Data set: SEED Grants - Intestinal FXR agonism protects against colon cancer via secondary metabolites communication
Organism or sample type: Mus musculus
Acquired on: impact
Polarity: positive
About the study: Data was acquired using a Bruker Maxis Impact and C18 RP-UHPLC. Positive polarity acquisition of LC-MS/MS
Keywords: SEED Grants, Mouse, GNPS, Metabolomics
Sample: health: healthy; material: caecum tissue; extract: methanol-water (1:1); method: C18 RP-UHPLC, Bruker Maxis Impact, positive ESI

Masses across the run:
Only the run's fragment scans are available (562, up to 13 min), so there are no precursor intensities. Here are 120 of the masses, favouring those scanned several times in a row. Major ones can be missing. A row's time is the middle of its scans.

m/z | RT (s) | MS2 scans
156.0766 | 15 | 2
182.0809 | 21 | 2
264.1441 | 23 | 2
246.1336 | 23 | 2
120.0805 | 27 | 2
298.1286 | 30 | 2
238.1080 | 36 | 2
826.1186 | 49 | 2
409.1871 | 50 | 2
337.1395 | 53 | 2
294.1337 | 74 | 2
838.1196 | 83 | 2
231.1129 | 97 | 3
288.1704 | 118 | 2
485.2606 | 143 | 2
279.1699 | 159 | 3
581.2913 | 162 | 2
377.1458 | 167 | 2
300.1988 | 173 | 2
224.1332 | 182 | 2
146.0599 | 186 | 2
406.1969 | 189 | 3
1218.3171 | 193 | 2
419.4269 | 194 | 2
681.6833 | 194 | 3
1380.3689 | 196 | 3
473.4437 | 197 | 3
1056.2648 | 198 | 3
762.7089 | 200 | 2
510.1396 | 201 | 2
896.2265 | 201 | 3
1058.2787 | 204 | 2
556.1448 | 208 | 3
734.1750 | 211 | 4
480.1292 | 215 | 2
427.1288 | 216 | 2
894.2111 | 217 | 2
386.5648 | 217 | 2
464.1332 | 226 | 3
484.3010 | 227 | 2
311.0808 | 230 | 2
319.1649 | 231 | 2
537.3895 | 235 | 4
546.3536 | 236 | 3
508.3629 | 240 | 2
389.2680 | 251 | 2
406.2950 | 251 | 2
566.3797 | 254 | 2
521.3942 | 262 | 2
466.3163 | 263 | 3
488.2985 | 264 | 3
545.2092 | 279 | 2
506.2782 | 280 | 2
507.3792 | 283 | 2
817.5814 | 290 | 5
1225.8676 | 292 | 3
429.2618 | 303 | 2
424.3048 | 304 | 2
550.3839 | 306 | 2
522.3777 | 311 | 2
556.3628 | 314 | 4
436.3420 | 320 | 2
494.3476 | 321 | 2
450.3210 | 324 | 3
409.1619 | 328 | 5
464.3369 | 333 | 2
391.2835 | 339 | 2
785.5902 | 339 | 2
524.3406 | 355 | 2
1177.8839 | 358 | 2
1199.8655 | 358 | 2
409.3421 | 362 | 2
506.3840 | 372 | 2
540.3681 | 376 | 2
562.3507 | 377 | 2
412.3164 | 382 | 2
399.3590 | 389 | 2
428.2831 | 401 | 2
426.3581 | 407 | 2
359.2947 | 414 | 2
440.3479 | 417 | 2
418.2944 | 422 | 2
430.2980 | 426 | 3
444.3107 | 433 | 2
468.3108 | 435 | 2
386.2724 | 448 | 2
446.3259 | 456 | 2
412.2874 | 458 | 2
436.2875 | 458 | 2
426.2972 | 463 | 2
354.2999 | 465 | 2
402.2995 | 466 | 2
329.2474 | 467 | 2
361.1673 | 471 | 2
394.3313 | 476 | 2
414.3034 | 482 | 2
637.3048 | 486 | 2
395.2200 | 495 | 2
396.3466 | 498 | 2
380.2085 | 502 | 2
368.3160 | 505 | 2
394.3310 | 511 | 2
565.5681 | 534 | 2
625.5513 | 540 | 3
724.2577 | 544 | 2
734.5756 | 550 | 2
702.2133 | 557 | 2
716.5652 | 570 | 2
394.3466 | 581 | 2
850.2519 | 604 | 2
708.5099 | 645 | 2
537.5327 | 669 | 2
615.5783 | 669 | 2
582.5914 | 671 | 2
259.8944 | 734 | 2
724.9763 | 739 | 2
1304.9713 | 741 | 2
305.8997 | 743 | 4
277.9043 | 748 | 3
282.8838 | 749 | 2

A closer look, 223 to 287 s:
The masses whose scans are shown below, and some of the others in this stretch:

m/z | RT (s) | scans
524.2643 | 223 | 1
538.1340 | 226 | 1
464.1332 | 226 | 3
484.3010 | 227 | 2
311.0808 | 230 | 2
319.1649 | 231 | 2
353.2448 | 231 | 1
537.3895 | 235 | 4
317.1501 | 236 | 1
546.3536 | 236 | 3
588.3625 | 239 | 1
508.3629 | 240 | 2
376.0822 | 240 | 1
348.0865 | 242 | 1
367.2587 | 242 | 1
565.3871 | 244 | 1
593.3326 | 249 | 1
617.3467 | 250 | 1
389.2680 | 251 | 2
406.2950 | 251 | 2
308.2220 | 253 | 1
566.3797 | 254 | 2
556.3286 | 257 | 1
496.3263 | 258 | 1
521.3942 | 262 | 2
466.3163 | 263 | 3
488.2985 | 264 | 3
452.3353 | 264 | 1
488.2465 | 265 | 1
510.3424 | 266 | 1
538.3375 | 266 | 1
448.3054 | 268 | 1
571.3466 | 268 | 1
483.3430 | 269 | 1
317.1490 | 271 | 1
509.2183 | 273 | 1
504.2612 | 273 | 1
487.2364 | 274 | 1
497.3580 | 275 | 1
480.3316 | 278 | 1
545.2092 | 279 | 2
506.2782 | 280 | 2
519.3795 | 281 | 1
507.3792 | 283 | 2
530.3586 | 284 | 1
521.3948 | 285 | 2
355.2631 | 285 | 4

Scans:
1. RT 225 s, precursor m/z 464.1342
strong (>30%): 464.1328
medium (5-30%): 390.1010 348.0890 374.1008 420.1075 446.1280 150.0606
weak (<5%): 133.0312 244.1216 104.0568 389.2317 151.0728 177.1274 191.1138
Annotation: Not annotated.

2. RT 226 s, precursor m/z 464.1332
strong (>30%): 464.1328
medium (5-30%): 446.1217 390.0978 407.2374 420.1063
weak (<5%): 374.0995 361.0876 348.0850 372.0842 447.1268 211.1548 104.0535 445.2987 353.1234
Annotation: Neutral losses: H2O to 446.1217.

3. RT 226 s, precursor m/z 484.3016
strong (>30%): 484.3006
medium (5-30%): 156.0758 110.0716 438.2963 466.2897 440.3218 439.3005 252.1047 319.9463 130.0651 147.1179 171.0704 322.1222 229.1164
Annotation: Neutral losses: H2O to 466.2897, CH2O2 to 438.2963. Fragments with one fitting formula: 130.0651 C9H8N+.

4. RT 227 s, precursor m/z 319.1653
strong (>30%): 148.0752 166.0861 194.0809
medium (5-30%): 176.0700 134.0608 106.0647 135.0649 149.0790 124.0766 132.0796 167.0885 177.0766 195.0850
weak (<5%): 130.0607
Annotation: Ion C17H23N2O4+, likely [M+H]+ of C17H22N2O4; structure open.
Assigned peaks: 194.0809 C10H12NO3+ (C7H11NO lost); 176.0700 C10H10NO2+ (C7H13NO2 lost); 166.0861 C9H12NO2+ (C8H11NO2 lost); 148.0752 C9H10NO+ (C8H13NO3 lost); 135.0649 C5H11O4+ (C12H12N2 lost); 134.0608 C8H8NO+ (C9H15NO3 lost); 132.0796 C9H10N+ (C8H13NO4 lost); 106.0647 C7H8N+

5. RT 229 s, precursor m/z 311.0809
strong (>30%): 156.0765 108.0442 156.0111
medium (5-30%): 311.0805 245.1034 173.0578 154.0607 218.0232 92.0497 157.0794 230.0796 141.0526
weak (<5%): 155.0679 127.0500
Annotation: [M+H]+ of C12H14N4O4S, probably Sulfadimethoxine, COc1cc(NS(=O)(=O)c2ccc(N)cc2)nc(OC)n1. Class: Benzene and substituted derivatives.
Assigned peaks: 311.0805 C12H15N4O4S+ precursor; 245.1034 C12H13N4O2+ (H2O2S lost); 218.0232 C6H8N3O4S+ (piece *S(=O)(=O)Nc1cc(OC)nc(OC)n1); 173.0578 C9H7N3O+•; 156.0765 C6H10N3O2+ (piece *Nc1cc(OC)nc(OC)n1); 156.0111 C6H6NO2S+ (piece *S(=O)(=O)c1ccc(N)cc1); 154.0607 C6H8N3O2+ (piece *Nc1cc(OC)nc(OC)n1); 108.0442 C6H6NO+; 92.0497 C6H6N+ (piece *c1ccc(N)cc1)
Candidates for C12H14N4O4S [M+H]+, with the chance of each: Sulfadimethoxine, COc1cc(NS(=O)(=O)c2ccc(N)cc2)nc(OC)n1, p=0.79; sulphamoprine, COc1cc(OC)nc(NS(=O)(=O)c2ccc(N)cc2)n1, p=0.09; Sulfadoxine, COc1ncnc(NS(=O)(=O)c2ccc(N)cc2)c1OC, p=0.05; none of these, p=0.07

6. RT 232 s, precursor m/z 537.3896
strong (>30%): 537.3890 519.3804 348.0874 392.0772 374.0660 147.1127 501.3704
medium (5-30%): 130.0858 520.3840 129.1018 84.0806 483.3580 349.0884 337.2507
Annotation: Ion C30H53N2O6+, likely [M+H]+ of C30H52N2O6; structure open.

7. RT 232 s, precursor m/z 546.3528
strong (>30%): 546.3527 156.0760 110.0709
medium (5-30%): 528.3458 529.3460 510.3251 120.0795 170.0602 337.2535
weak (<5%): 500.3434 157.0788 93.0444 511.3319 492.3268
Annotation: Ion C30H48N3O6+, likely [M+H]+ of C30H47N3O6; structure open. This scan alone may not settle the call.
Assigned peaks: 546.3527 C30H48N3O6+ precursor; 170.0602 C11H8NO+; 156.0760 C6H10N3O2+; 110.0709 C5H8N3+; 93.0444 C5H5N2+

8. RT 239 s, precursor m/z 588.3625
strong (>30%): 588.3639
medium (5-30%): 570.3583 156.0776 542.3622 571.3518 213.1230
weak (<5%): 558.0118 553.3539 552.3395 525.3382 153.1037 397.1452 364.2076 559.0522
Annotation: The ion is C32H50N3O7+. This scan alone may not settle the call.

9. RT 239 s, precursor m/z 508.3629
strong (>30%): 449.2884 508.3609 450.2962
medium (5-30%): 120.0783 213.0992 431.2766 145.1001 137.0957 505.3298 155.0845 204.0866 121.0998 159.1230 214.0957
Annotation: Best ion formula, uncertain: C29H50NO6+.
Assigned peaks: 508.3609 C29H50NO6+ precursor; 450.2962 C26H42O6+•; 449.2884 C26H41O6+ (C3H9N lost); 213.0992 C10H15NO4+•; 204.0866 C8H14NO5+; 155.0845 C12H11+; 145.1001 C11H13+; 137.0957 C9H13O+

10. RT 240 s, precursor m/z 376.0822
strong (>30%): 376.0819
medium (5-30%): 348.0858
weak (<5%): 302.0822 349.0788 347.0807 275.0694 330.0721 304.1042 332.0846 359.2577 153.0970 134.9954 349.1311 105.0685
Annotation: Best ion formula, uncertain: C21H14NO6+. This scan alone may not settle the call.
Assigned peaks: 376.0819 C21H14NO6+ precursor; 348.0858 C20H14NO5+ (CO lost); 275.0694 C18H11O3+ (C3H3NO3 lost)
Candidates for C21H13NO6 [M+H]+, with the chance of each: O=CNc1cccc2c1C(=O)OC21c2ccc(O)cc2Oc2cc(O)ccc21, p=0.04; 4-(3-amino-6-oxoxanthen-9-yl)benzene-1,3-dicarboxylic acid, Nc1ccc2c(-c3ccc(C(=O)O)cc3C(=O)O)c3ccc(=O)cc-3oc2c1, p=0.04; O=CNc1ccc2c(c1)C1(OC2=O)c2ccc(O)cc2Oc2cc(O)ccc21 (in silico), p=0.03; none of these, p=0.89

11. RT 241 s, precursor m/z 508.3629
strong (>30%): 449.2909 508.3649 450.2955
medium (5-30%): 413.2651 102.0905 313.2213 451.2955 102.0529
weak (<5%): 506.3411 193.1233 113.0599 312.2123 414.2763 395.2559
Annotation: Best ion formula, uncertain: C29H50NO6+. This scan alone may not settle the call.

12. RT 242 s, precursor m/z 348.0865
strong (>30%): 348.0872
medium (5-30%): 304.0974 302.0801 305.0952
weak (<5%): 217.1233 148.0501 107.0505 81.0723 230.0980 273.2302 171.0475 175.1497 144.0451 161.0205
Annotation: Best ion formula, uncertain: C20H14NO5+.

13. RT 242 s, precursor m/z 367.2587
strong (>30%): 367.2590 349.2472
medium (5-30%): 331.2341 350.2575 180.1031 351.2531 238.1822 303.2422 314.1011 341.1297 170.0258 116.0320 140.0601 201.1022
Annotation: Ion C20H35N2O4+, likely [M+H]+ of C20H34N2O4; structure open.
Assigned peaks: 367.2590 C20H35N2O4+ precursor; 349.2472 C20H33N2O3+ (H2O lost); 303.2422 C19H31N2O+ (CH2O2 + H2O lost); 201.1022 C12H13N2O+
Candidates for C20H34N2O4 [M+H]+, with the chance of each: CCCCCCC1CCC2(NC(=O)NC2=O)C1CCCCCCC(=O)O, p=0.21; none of these, p=0.79

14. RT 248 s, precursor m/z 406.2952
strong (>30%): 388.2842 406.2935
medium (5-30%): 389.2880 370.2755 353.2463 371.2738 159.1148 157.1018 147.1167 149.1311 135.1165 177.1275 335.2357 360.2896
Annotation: Ion C24H40NO4+, likely [M+H]+ of C24H39NO4; structure open. Class: Steroids and steroid derivatives.
Assigned peaks: 406.2935 C24H40NO4+ precursor; 388.2842 C24H38NO3+ (H2O lost); 360.2896 C23H38NO2+ (CH2O2 lost); 353.2463 C24H33O2+ (2 H2O + NH3 lost); 335.2357 C24H31O+; 177.1275 C12H17O+; 157.1018 C12H13+; 147.1167 C11H15+; 135.1165 C10H15+
Candidates for C24H39NO4 [M+H]+, with the chance of each: CC(CCC(=O)O)C1CCC2C3C(=NO)CC4CC(O)CCC4(C)C3CCC12C, p=0.13; CC(CCC(=O)O)C1CCC2C3NC(=O)CC4CC(O)CCC4(C)C3CCC12C, p=0.10; CC(CCC(=O)O)C1CCC2C3CCC4CC(O)CCC4(C)C3CC(=O)NC12C, p=0.06; CC(CCC(=O)O)C1CCC2C3C(N)C(=O)C4CC(O)CCC4(C)C3CCC12C (in silico), p=0.06; CC(CCC(=O)O)C1CCC2C1(C)CCC1C3(C)CCC(O)CC3CC(=O)C12N, p=0.04; none of these, p=0.61

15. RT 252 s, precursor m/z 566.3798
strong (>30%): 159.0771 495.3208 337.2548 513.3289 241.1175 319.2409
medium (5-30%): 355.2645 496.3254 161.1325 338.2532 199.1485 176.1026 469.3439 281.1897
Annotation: Ion C30H52N3O7+, likely [M+H]+ of C30H51N3O7; structure open. Class: Steroids and steroid derivatives.
Assigned peaks: 495.3208 C30H43N2O4+; 338.2532 C16H36NO6+; 281.1897 C20H25O+; 241.1175 C11H17N2O4+; 199.1485 C15H19+; 176.1026 C6H14N3O3+; 161.1325 C12H17+; 159.0771 C6H11N2O3+

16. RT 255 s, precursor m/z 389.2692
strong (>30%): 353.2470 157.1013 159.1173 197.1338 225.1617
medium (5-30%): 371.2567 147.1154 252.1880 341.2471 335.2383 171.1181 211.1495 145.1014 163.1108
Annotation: The ion is C24H37O4+. This scan alone may not settle the call.

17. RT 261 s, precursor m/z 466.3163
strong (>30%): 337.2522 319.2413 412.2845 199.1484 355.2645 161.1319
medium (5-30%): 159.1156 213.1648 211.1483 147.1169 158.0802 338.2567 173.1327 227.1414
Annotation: [M+H]+ of C26H43NO6, probably glycocholic acid, CC(CCC(=O)NCC(=O)O)C1CCC2C3C(O)CC4CC(O)CCC4(C)C3CC(O)C12C. Class: Steroids and steroid derivatives.
Assigned peaks: 412.2845 C26H38NO3+ (3 H2O lost); 337.2522 C24H33O+; 319.2413 C24H31+; 211.1483 C16H19+; 199.1484 C15H19+; 173.1327 C13H17+; 161.1319 C12H17+; 159.1156 C12H15+; 158.0802 C7H12NO3+ (piece *C(C)CCC(=O)NCC(=O)O); 147.1169 C11H15+
Candidates for C26H43NO6 [M+H]+, with the chance of each: glycocholic acid, CC(CCC(=O)NCC(=O)O)C1CCC2C3C(O)CC4CC(O)CCC4(C)C3CC(O)C12C, p=0.86; none of these, p=0.14

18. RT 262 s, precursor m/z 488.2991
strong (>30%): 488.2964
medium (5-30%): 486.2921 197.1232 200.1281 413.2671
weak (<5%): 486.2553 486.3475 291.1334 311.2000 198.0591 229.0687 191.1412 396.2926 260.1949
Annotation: Appears at about the same time as scan 17, and together they fit one molecule, C26H43NO6, as [M+H]+ there and [M+Na]+ here. That would make the ion C26H43NNaO6+.

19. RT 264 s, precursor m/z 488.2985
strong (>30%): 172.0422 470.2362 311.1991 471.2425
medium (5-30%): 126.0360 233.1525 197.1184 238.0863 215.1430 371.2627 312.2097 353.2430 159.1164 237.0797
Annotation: Comes out with scan 17, and the two masses fit one molecule, C26H43NO6, as [M+H]+ there and [M+Na]+ here. That would make the ion C26H43NNaO6+.

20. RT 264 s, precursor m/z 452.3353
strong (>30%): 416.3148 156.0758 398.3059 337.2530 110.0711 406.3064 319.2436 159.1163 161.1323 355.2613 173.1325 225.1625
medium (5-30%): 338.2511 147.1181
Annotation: Best ion formula, uncertain: C26H46NO5+. This scan alone may not settle the call.
Assigned peaks: 416.3148 C26H42NO3+ (2 H2O lost); 406.3064 C25H42O4+•; 398.3059 C26H40NO2+ (3 H2O lost); 355.2613 C24H35O2+; 337.2530 C24H33O+; 225.1625 C17H21+; 173.1325 C13H17+; 161.1323 C12H17+; 159.1163 C12H15+
Candidates for C26H45NO5 [M+H]+, with the chance of each: CC(CCC(=O)NCCO)C1CCC2C3C(O)C(O)C4CC(O)CCC4(C)C3CCC12C (in silico), p=0.08; COC(=O)CCC(C)C1CCC2C3C(O)CC4CC(O)(CN)CCC4(C)C3CC(O)C12C, p=0.03; none of these, p=0.89

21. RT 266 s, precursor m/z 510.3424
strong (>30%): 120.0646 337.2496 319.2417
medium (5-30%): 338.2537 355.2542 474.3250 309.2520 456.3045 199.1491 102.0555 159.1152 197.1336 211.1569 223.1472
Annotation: The ion is C28H48NO7+.

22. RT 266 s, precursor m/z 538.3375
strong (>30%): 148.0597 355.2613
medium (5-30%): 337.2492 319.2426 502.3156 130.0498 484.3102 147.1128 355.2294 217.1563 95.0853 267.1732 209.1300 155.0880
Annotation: Ion C29H48NO8+, likely [M+H]+ of C29H47NO8; structure open. Class: Steroids and steroid derivatives.
Assigned peaks: 502.3156 C29H44NO6+ (2 H2O lost); 355.2613 C24H35O2+ (C5H13NO6 lost); 267.1732 C19H23O+; 148.0597 C5H10NO4+; 130.0498 C5H8NO3+; 95.0853 C7H11+
Candidates for C29H47NO8 [M+H]+, with the chance of each: Glu-CA, CC(CCC(=O)NC(CCC(=O)O)C(=O)O)C1CCC2C3C(O)CC4CC(O)CCC4(C)C3CC(O)C12C, p=0.10; none of these, p=0.90

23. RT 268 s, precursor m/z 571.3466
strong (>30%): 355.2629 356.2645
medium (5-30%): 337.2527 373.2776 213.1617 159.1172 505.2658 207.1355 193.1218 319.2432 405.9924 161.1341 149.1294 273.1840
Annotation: The ion is C30H51O10+. This scan alone may not settle the call. Much of the strong signal is not assigned to this ion.

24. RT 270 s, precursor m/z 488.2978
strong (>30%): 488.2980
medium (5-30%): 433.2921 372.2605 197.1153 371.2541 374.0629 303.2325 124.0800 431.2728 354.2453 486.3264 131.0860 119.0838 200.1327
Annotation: Comes out with scan 17, and together they fit one molecule, C26H43NO6, as [M+H]+ there and [M+Na]+ here. So this ion is probably C26H43NNaO6+.

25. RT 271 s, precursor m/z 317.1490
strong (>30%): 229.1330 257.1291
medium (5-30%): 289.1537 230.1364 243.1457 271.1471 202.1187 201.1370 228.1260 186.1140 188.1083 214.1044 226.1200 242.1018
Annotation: Ion C17H21N2O4+, likely [M+H]+ of C17H20N2O4; structure open.

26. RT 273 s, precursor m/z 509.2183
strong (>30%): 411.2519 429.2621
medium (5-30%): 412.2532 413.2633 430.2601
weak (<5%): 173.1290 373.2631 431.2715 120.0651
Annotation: Best ion formula, uncertain: C24H38NaO8S+. This scan alone may not settle the call.

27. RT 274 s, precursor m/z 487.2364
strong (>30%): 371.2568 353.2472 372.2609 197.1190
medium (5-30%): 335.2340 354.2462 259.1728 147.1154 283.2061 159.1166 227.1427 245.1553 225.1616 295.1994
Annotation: Best ion formula, uncertain: C24H39O8S+. Much of the strong signal is not assigned to this ion.

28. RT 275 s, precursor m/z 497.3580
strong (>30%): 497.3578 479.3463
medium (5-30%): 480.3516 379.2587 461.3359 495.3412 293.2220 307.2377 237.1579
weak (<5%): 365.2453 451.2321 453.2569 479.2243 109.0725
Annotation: Best ion formula, uncertain: C27H49N2O6+.
Assigned peaks: 497.3578 C27H49N2O6+ precursor; 479.3463 C27H47N2O5+ (H2O lost); 461.3359 C27H45N2O4+ (2 H2O lost); 379.2587 C21H35N2O4+ (C6H14O2 lost); 307.2377 C18H31N2O2+ (C9H18O4 lost); 293.2220 C17H29N2O2+

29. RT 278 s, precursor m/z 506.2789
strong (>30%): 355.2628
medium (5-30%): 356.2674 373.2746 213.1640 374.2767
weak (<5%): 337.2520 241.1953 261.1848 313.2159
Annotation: The ion is C24H44NO8S+. This scan alone may not settle the call.

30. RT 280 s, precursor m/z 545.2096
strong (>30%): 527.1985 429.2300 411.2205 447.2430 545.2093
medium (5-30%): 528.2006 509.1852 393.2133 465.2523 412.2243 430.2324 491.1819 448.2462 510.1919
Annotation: Candidate ion formulas, none certain: C23H37N4O7S2+ 0.11. Neutral losses: H2O to 527.1985, SO3 to 465.2523.

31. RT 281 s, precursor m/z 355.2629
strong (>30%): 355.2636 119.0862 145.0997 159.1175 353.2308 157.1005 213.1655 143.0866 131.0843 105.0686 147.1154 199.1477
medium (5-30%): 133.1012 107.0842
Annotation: The ion is C24H35O2+. May be an in-source fragment.

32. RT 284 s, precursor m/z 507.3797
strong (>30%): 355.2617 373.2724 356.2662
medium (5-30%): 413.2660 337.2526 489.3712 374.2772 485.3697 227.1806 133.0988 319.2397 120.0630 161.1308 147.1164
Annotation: The ion is C29H51N2O5+. This scan alone may not settle the call.

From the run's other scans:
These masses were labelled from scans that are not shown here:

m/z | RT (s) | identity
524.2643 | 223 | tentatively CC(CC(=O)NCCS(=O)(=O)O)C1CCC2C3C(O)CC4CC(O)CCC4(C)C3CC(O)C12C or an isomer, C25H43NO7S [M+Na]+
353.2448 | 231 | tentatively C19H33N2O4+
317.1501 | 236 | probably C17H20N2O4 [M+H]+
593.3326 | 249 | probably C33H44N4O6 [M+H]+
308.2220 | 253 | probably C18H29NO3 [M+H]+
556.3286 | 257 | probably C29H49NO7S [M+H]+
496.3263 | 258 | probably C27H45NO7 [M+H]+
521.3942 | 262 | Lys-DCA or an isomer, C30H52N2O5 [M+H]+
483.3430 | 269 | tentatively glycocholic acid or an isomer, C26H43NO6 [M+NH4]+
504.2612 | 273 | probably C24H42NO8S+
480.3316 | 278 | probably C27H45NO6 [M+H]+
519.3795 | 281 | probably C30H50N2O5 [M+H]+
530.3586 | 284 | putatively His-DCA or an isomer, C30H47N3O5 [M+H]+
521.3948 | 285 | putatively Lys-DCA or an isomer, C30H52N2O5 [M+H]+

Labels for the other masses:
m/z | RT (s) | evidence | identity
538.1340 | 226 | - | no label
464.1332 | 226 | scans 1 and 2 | no label
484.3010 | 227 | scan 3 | no label
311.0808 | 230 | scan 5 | likely Sulfadimethoxine, C12H14N4O4S [M+H]+, often an added standard
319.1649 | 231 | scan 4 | probably C17H22N2O4 [M+H]+
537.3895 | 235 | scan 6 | probably C30H52N2O6 [M+H]+
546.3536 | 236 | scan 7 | probably C30H47N3O6 [M+H]+
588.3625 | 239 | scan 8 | probably C32H50N3O7+
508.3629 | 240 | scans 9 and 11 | tentatively C29H50NO6+
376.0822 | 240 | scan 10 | tentatively C21H14NO6+
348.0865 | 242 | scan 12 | tentatively C20H14NO5+
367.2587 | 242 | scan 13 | probably C20H34N2O4 [M+H]+
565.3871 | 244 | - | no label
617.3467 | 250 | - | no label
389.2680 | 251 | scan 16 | probably C24H37O4+
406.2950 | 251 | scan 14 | probably C24H39NO4 [M+H]+
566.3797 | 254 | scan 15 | probably C30H51N3O7 [M+H]+
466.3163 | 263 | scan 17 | likely glycocholic acid, C26H43NO6 [M+H]+
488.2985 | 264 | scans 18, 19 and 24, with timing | probably [M+Na]+ of the molecule that gives 466.3163 (likely glycocholic acid)
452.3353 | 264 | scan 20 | tentatively C26H46NO5+
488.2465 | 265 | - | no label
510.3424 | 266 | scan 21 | probably C28H48NO7+
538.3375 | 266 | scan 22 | probably C29H47NO8 [M+H]+
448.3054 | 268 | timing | probably [M+H-H2O]+ of the molecule that gives 466.3163 (likely glycocholic acid)
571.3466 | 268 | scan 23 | probably C30H51O10+ (the spectrum may be mixed)
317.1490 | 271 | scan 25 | probably C17H20N2O4 [M+H]+
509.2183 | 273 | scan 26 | tentatively C24H38NaO8S+
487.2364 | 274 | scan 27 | tentatively C24H39O8S+ (the spectrum may be mixed)
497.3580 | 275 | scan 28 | tentatively C27H49N2O6+
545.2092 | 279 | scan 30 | no label
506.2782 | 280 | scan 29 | probably C24H44NO8S+
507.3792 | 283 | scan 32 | probably C29H51N2O5+
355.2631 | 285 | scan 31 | probably C24H35O2+

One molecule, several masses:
- At 263 s, 3 masses probably come from one molecule, likely glycocholic acid (C26H43NO6): 466.3163 [M+H]+, 488.2985 [M+Na]+ and 448.3054 [M+H-H2O]+.